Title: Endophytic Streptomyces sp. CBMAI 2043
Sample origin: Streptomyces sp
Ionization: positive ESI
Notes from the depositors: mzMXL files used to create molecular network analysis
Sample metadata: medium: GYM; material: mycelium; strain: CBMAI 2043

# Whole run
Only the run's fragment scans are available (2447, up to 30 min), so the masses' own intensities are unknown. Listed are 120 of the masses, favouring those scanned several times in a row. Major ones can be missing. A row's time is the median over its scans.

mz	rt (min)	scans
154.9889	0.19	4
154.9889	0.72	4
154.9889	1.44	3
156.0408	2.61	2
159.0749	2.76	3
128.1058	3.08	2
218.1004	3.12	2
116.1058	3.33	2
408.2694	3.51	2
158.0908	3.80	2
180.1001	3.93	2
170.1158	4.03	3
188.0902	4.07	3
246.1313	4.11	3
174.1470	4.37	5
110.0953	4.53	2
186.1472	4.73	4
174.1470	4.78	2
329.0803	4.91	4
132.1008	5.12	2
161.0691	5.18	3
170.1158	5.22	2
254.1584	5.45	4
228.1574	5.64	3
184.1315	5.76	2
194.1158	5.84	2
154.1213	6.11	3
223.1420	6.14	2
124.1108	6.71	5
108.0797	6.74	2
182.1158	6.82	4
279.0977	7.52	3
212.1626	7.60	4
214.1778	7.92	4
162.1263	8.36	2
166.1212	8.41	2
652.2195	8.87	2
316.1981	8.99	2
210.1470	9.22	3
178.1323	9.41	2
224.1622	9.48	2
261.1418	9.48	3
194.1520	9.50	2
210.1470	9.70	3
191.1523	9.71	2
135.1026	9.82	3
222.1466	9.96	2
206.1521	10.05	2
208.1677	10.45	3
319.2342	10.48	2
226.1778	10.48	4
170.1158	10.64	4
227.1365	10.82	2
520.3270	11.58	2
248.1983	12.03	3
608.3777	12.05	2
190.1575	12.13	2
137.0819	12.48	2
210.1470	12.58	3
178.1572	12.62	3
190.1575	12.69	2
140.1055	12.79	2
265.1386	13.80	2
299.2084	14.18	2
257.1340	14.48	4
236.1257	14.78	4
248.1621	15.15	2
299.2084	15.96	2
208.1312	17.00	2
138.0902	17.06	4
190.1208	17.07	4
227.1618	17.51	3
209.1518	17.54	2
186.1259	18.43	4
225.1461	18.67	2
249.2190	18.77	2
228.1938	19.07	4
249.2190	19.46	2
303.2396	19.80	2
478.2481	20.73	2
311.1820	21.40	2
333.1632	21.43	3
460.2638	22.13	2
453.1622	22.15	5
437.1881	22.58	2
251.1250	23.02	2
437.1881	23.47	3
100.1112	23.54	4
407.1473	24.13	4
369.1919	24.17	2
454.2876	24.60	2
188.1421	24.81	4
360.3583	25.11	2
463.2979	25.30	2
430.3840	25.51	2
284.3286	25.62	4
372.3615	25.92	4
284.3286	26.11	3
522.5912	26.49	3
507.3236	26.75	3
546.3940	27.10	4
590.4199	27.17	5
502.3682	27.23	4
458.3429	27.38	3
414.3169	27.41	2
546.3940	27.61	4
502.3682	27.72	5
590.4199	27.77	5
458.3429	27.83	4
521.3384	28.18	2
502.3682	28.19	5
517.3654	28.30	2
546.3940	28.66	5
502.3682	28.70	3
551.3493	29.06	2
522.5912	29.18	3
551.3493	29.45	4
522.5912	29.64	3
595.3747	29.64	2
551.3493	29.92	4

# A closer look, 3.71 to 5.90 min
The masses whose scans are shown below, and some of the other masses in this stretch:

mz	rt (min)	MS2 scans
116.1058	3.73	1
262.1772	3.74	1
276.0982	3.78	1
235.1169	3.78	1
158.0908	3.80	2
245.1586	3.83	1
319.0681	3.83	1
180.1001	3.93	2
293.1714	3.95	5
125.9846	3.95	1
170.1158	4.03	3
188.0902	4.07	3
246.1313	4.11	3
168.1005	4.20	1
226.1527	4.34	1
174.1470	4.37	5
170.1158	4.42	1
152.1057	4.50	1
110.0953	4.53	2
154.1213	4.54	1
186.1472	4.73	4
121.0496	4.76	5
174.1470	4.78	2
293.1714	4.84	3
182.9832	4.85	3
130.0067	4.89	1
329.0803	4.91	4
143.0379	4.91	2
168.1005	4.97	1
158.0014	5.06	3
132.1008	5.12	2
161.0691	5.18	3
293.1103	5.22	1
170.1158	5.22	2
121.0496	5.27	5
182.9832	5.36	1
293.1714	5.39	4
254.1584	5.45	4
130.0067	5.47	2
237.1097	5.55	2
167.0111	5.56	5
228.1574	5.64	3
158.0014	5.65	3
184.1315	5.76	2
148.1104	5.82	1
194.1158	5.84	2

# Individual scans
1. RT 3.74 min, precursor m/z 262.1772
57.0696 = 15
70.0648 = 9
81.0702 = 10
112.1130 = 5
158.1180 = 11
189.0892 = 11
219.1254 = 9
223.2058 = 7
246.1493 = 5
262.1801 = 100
Assigned ions: 158.1180 C8H16NO2+, 81.0702 C6H9+, 57.0696 C4H9+. Ion formula probably C16H24NO2+.

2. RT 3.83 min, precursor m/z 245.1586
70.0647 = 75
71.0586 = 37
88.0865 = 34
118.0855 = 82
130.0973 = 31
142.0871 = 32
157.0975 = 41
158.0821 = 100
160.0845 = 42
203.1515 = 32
Small ions: 118.0855 C5H12NO2+, 88.0865 C3H10N3+, 70.0647 C4H8N+. Formula candidates: C10H21N4O3+, score 0.28.

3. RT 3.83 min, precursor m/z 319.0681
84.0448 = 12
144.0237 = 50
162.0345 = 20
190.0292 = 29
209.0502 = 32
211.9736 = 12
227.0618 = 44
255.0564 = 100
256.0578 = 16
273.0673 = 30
Losses from the precursor: C5H7NO3 to 190.0292. Small ions: 84.0448 C4H6NO+.

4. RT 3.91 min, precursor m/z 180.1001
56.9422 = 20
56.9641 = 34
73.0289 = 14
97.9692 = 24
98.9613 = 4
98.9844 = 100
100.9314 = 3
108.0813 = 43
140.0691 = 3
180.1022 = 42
Fragment formulas: 108.0813 C7H10N+, 73.0289 C3H5O2+. Ion formula probably C10H14NO2+. Much of the strong signal is not assigned to this ion.

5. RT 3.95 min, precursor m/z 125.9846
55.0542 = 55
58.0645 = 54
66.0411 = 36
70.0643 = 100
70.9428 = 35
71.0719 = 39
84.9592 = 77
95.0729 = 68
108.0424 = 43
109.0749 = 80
No annotation.

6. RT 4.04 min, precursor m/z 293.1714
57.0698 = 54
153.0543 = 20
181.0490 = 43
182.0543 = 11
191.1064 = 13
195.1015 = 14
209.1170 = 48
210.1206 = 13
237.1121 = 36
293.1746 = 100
Losses from the precursor: C4H8 to 237.1121. Small ions: 57.0698 C4H9+. Formula candidates: C17H25O4+, score 0.48.

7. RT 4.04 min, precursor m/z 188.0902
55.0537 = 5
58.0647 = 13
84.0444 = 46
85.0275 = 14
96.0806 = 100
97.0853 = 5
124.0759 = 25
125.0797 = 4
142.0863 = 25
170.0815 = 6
Assigned ions: 96.0806 C6H10N+, 84.0444 C4H6NO+. The ion is C8H14NO4+.

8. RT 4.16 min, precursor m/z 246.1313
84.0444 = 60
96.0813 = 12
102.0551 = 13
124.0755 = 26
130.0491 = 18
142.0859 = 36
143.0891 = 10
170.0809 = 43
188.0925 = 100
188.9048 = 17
Fragments: 188.0925 C8H14NO4+, 84.0444 C4H6NO+. Ion C11H20NO5+, likely [M+H]+ of C11H19NO5; structure open.
Candidates for C11H19NO5 [M+H]+, with the chance of each:
CC(=O)CC(C)(C)NC(CCC(=O)O)C(=O)O (in silico) 19%
CCC(CC(C)=O)NC(CCC(=O)O)C(=O)O (in silico) 3%
not listed 78%

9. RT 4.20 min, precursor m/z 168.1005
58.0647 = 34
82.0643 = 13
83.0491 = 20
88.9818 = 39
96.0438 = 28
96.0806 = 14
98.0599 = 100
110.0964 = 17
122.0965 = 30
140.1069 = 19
Assigned ions: 122.0965 C8H12N+, 98.0599 C5H8NO+, 96.0438 C5H6NO+, 58.0647 C3H8N+. The ion is C9H14NO2+.

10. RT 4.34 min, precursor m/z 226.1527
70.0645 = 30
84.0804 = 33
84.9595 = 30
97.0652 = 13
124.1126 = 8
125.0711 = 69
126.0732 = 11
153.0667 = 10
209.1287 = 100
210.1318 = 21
Peaks explained: 209.1287 C11H17N2O2+, 125.0711 C6H9N2O+, 84.0804 C5H10N+, 70.0645 C4H8N+. Ion formula probably C11H20N3O2+.

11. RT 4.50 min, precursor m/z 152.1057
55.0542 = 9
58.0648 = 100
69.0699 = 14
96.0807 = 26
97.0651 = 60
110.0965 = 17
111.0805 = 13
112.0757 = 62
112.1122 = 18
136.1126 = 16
Assigned product ions: 112.0757 C6H10NO+, 97.0651 C6H9O+, 96.0807 C6H10N+, 58.0648 C3H8N+. Ion formula probably C9H14NO+.

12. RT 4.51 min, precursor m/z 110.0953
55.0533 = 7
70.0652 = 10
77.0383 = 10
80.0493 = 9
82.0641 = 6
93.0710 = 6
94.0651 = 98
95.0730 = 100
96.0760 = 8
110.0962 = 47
Assigned ions: 94.0651 C6H8N+, 80.0493 C5H6N+, 70.0652 C4H8N+, 55.0533 C4H7+. Ion C7H12N+, likely [M+H]+ of C7H11N; structure open.

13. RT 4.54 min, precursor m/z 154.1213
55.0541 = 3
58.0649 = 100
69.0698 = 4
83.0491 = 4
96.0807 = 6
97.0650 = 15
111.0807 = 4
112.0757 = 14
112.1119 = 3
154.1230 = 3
Peaks explained: 112.0757 C6H10NO+, 97.0650 C6H9O+, 58.0649 C3H8N+. The ion is C9H16NO+.

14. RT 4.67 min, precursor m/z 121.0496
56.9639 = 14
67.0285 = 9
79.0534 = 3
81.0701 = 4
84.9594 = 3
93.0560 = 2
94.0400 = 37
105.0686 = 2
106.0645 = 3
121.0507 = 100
Losses from the precursor: HCN to 94.0400. Ion C5H5N4+, likely [M+H]+ of C5H4N4; structure open. This spectrum alone may not be enough to confirm it.
Candidates for C5H4N4 [M+H]+, with the chance of each:
Purine, c1ncc2nc[nH]c2n1 51%
not listed 49%

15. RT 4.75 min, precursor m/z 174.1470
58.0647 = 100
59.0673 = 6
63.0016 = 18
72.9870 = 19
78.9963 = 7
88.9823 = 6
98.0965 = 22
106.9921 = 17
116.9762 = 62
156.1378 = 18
Ion C9H20NO2+, likely [M+H]+ of C9H19NO2; structure open.

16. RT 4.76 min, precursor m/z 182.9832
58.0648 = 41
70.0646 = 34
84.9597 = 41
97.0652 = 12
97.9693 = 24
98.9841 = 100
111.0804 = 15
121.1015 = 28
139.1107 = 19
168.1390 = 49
Likely inorganic or metal-containing ion. A better scan would help confirm this.

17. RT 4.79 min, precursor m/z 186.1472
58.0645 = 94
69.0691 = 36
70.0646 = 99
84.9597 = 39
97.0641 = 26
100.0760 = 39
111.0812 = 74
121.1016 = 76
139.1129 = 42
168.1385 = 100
Fragment formulas: 168.1385 C10H18NO+, 70.0646 C4H8N+, 58.0645 C3H8N+. The ion is C10H20NO2+.

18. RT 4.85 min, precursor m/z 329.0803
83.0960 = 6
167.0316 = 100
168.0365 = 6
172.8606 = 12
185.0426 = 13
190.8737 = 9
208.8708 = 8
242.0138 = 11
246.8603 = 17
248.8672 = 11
Losses from the precursor: C6H10O5 to 167.0316. Ion formula probably C12H18NaO9+. A better scan would help confirm this.

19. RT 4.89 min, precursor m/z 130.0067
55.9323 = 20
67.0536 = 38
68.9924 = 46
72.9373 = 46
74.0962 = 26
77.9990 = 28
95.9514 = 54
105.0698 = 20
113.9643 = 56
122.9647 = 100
Probably not a sample metabolite as such: iron adduct ion, FeC4H10O+. A better scan would help confirm this.

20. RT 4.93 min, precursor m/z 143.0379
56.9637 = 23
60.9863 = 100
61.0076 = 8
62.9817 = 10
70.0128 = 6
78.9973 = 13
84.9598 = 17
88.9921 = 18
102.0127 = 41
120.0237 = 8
Formula candidates: C4H7N4S+, score 0.12.

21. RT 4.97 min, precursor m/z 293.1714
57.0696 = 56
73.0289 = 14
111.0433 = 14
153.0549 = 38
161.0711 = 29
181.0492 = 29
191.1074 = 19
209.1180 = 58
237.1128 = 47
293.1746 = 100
Small ions: 73.0289 C3H5O2+, 57.0696 C4H9+. Formula candidates: C17H25O4+, score 0.45.

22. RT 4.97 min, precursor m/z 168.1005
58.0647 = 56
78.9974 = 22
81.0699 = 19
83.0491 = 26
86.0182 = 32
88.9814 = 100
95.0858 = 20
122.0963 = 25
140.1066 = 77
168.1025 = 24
Losses from the precursor: CO to 140.1066, CH2O2 to 122.0963. Fragment formulas: 140.1066 C8H14NO+, 122.0963 C8H12N+, 83.0491 C5H7O+, 58.0647 C3H8N+. Ion C9H14NO2+, likely [M+H]+ of C9H13NO2; structure open.

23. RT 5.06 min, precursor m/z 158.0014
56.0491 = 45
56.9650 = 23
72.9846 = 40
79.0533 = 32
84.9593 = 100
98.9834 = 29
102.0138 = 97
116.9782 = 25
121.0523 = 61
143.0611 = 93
Not annotated.

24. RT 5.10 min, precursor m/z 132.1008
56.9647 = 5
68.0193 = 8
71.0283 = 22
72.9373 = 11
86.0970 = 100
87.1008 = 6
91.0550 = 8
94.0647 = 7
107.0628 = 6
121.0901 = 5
Ion C6H14NO2+, likely [M+H]+ of C6H13NO2; structure open.
Candidates for C6H13NO2 [M+H]+, with the chance of each:
Leucine, CC(C)CC(N)C(=O)O 21%
Isoleucine, CCC(C)C(N)C(=O)O 9%
not listed 70%

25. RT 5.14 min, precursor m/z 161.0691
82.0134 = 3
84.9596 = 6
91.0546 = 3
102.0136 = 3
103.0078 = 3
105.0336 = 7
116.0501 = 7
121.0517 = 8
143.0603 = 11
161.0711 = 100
Assigned product ions: 143.0603 C9H7N2+, 116.0501 C8H6N+, 105.0336 C7H5O+, 91.0546 C7H7+. Ion C9H9N2O+, likely [M+H]+ of C9H8N2O; structure open.
Candidates for C9H8N2O [M+H]+, with the chance of each:
5-amino-2H-isoquinolin-1-one, Nc1cccc2c(=O)[nH]ccc12 11%
7-Aminoquinolin-2(1H)-one, Nc1ccc2ccc(=O)[nH]c2c1 4%
6-amino-1H-quinolin-2-one, Nc1ccc2[nH]c(=O)ccc2c1 3%
not listed 82%

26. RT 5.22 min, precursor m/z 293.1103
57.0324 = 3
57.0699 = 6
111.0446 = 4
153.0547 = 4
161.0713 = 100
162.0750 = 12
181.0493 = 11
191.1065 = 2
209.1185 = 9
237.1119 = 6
Losses from the precursor: C5H8O4 to 161.0713. Assigned ions: 237.1119 C13H17O4+, 181.0493 C9H9O4+, 161.0713 C9H9N2O+, 57.0699 C4H9+. Ion C14H17N2O5+, likely [M+H]+ of C14H16N2O5; structure open.

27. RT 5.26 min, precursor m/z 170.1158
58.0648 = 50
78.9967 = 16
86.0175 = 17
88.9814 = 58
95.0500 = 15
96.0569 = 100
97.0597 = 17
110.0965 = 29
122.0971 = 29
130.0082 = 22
Losses from the precursor: C2H4O2 to 110.0965. Peaks explained: 122.0971 C8H12N+, 110.0965 C7H12N+, 58.0648 C3H8N+. Ion formula probably C9H16NO2+.

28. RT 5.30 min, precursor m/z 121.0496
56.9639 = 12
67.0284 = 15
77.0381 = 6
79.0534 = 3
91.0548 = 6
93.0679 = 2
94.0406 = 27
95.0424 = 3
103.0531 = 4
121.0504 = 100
Losses from the precursor: HCN to 94.0406. Ion C5H5N4+, likely [M+H]+ of C5H4N4; structure open. A better scan would help confirm this.
Candidates for C5H4N4 [M+H]+, with the chance of each:
Purine, c1ncc2nc[nH]c2n1 32%
1H-pyrrolo[2,3-d]imidazol-5-imine, N=C1C=c2[nH]cnc2=N1 4%
not listed 64%

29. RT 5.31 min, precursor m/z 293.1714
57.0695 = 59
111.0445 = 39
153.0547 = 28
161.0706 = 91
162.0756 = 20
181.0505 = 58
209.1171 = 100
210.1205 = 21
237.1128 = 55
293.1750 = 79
Small ions: 111.0445 C6H7O2+, 57.0695 C4H9+.

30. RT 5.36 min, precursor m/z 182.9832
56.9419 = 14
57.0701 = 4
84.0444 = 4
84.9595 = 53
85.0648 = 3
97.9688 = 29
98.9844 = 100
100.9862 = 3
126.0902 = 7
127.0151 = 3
Likely inorganic or metal-containing ion.

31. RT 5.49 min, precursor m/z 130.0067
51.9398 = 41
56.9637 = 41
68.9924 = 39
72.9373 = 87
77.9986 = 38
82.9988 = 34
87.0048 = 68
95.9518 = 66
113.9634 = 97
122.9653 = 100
Probably not a sample metabolite as such: iron adduct ion, FeC4H10O+.

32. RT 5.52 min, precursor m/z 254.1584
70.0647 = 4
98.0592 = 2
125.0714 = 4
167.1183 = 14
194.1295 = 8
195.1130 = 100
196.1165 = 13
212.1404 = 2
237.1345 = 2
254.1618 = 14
Peaks explained: 195.1130 C10H15N2O2+, 194.1295 C10H16N3O+, 167.1183 C9H15N2O+. Ion C11H20N5O2+, likely [M+H]+ of C11H19N5O2; structure open. Class: Carboxylic acids and derivatives.
Candidates for C11H19N5O2 [M+H]+, with the chance of each:
Verpacamide A, NC(N)=NCCCC1NC(=O)C2CCCN2C1=O 52%
not listed 48%

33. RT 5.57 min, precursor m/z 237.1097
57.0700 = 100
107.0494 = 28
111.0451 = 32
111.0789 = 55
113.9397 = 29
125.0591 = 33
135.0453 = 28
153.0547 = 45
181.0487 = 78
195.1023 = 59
Losses from the precursor: C2H2O to 195.1023, C4H8 to 181.0487. Small ions: 57.0700 C4H9+.

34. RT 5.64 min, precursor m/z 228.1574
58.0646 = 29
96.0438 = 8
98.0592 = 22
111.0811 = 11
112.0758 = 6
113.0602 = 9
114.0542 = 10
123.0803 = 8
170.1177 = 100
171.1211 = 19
Ion C12H22NO3+, likely [M+H]+ of C12H21NO3; structure open.

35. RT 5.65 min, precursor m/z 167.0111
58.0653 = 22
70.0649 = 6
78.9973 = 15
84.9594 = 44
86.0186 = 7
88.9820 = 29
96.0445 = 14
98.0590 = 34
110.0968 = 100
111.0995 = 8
Likely inorganic or metal-containing ion. A better scan would help confirm this.

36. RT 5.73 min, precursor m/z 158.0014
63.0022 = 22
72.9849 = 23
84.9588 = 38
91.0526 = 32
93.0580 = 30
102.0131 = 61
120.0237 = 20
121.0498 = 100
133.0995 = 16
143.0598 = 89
Unknown.

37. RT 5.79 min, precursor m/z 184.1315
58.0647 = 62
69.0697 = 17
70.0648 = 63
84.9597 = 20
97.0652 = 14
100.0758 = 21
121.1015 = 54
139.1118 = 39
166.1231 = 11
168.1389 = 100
Losses from the precursor: H2O to 166.1231, CH3NO to 139.1118. Fragments: 70.0648 C4H8N+, 58.0647 C3H8N+. The ion is C10H18NO2+.

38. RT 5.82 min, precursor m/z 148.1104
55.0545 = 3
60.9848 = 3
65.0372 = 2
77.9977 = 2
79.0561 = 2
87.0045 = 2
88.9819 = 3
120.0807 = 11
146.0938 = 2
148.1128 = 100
Losses from the precursor: C2H4 to 120.0807. Assigned product ions: 120.0807 C8H10N+, 55.0545 C4H7+. Ion C10H14N+, likely [M+H]+ of C10H13N; structure open.

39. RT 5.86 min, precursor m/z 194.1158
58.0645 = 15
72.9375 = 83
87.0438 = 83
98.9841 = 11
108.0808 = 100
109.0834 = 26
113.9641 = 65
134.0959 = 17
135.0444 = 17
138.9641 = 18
Losses from the precursor: C3H9N to 135.0444, C2H4O2 to 134.0959. Fragment formulas: 135.0444 C8H7O2+, 108.0808 C7H10N+, 87.0438 C4H7O2+. Ion C11H16NO2+, likely [M+H]+ of C11H15NO2; structure open.

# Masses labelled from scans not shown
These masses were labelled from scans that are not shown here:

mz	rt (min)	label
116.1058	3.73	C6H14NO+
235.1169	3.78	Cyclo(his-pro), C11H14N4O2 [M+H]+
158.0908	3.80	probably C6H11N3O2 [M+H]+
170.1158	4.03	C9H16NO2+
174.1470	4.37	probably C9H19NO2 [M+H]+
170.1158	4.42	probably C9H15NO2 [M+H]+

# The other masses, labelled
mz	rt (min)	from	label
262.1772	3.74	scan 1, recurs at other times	tentatively C16H24NO2+ (perhaps background, or a peak's tail)
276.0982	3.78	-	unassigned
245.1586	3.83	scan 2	unassigned
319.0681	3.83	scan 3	unassigned
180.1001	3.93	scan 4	tentatively C10H14NO2+ (the spectrum may be mixed)
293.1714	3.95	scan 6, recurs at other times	unassigned (perhaps background, or a peak's tail)
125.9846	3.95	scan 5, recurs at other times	unassigned (perhaps background, or a peak's tail)
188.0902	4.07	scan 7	C8H14NO4+
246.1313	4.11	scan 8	probably C11H19NO5 [M+H]+
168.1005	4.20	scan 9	C9H14NO2+
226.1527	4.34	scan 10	tentatively C11H20N3O2+
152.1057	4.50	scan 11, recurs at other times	tentatively C9H14NO+ (perhaps background, or a peak's tail)
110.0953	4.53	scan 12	probably C7H11N [M+H]+
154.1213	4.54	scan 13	C9H16NO+
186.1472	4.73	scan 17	C10H20NO2+
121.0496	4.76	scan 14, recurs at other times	probably C5H4N4 [M+H]+ (perhaps background, or a peak's tail)
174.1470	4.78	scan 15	probably C9H19NO2 [M+H]+
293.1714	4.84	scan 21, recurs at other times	unassigned (perhaps background, or a peak's tail)
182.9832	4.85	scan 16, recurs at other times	probably an inorganic or metal-containing ion (perhaps background, or a peak's tail)
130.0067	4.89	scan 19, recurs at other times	probably an iron adduct ion (perhaps background, or a peak's tail)
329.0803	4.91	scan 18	tentatively C12H18NaO9+
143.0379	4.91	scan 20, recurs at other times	unassigned (perhaps background, or a peak's tail)
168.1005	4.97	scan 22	probably C9H13NO2 [M+H]+
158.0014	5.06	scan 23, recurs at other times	unassigned (perhaps background, or a peak's tail)
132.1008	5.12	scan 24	probably C6H13NO2 [M+H]+
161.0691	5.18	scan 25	probably C9H8N2O [M+H]+
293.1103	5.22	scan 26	probably C14H16N2O5 [M+H]+
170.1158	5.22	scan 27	tentatively C9H16NO2+
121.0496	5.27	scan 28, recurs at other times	probably C5H4N4 [M+H]+ (perhaps background, or a peak's tail)
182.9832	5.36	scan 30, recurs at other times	probably an inorganic or metal-containing ion (perhaps background, or a peak's tail)
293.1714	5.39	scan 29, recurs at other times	unassigned (perhaps background, or a peak's tail)
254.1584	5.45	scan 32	probably C11H19N5O2 [M+H]+
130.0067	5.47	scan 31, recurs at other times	probably an iron adduct ion (perhaps background, or a peak's tail)
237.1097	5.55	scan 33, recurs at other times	unassigned (perhaps background, or a peak's tail)
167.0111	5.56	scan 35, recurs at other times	probably an inorganic or metal-containing ion (perhaps background, or a peak's tail)
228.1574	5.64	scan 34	probably C12H21NO3 [M+H]+
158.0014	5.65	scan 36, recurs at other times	unassigned (perhaps background, or a peak's tail)
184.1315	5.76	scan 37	C10H18NO2+
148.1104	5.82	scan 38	probably C10H13N [M+H]+
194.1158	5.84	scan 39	probably C11H15NO2 [M+H]+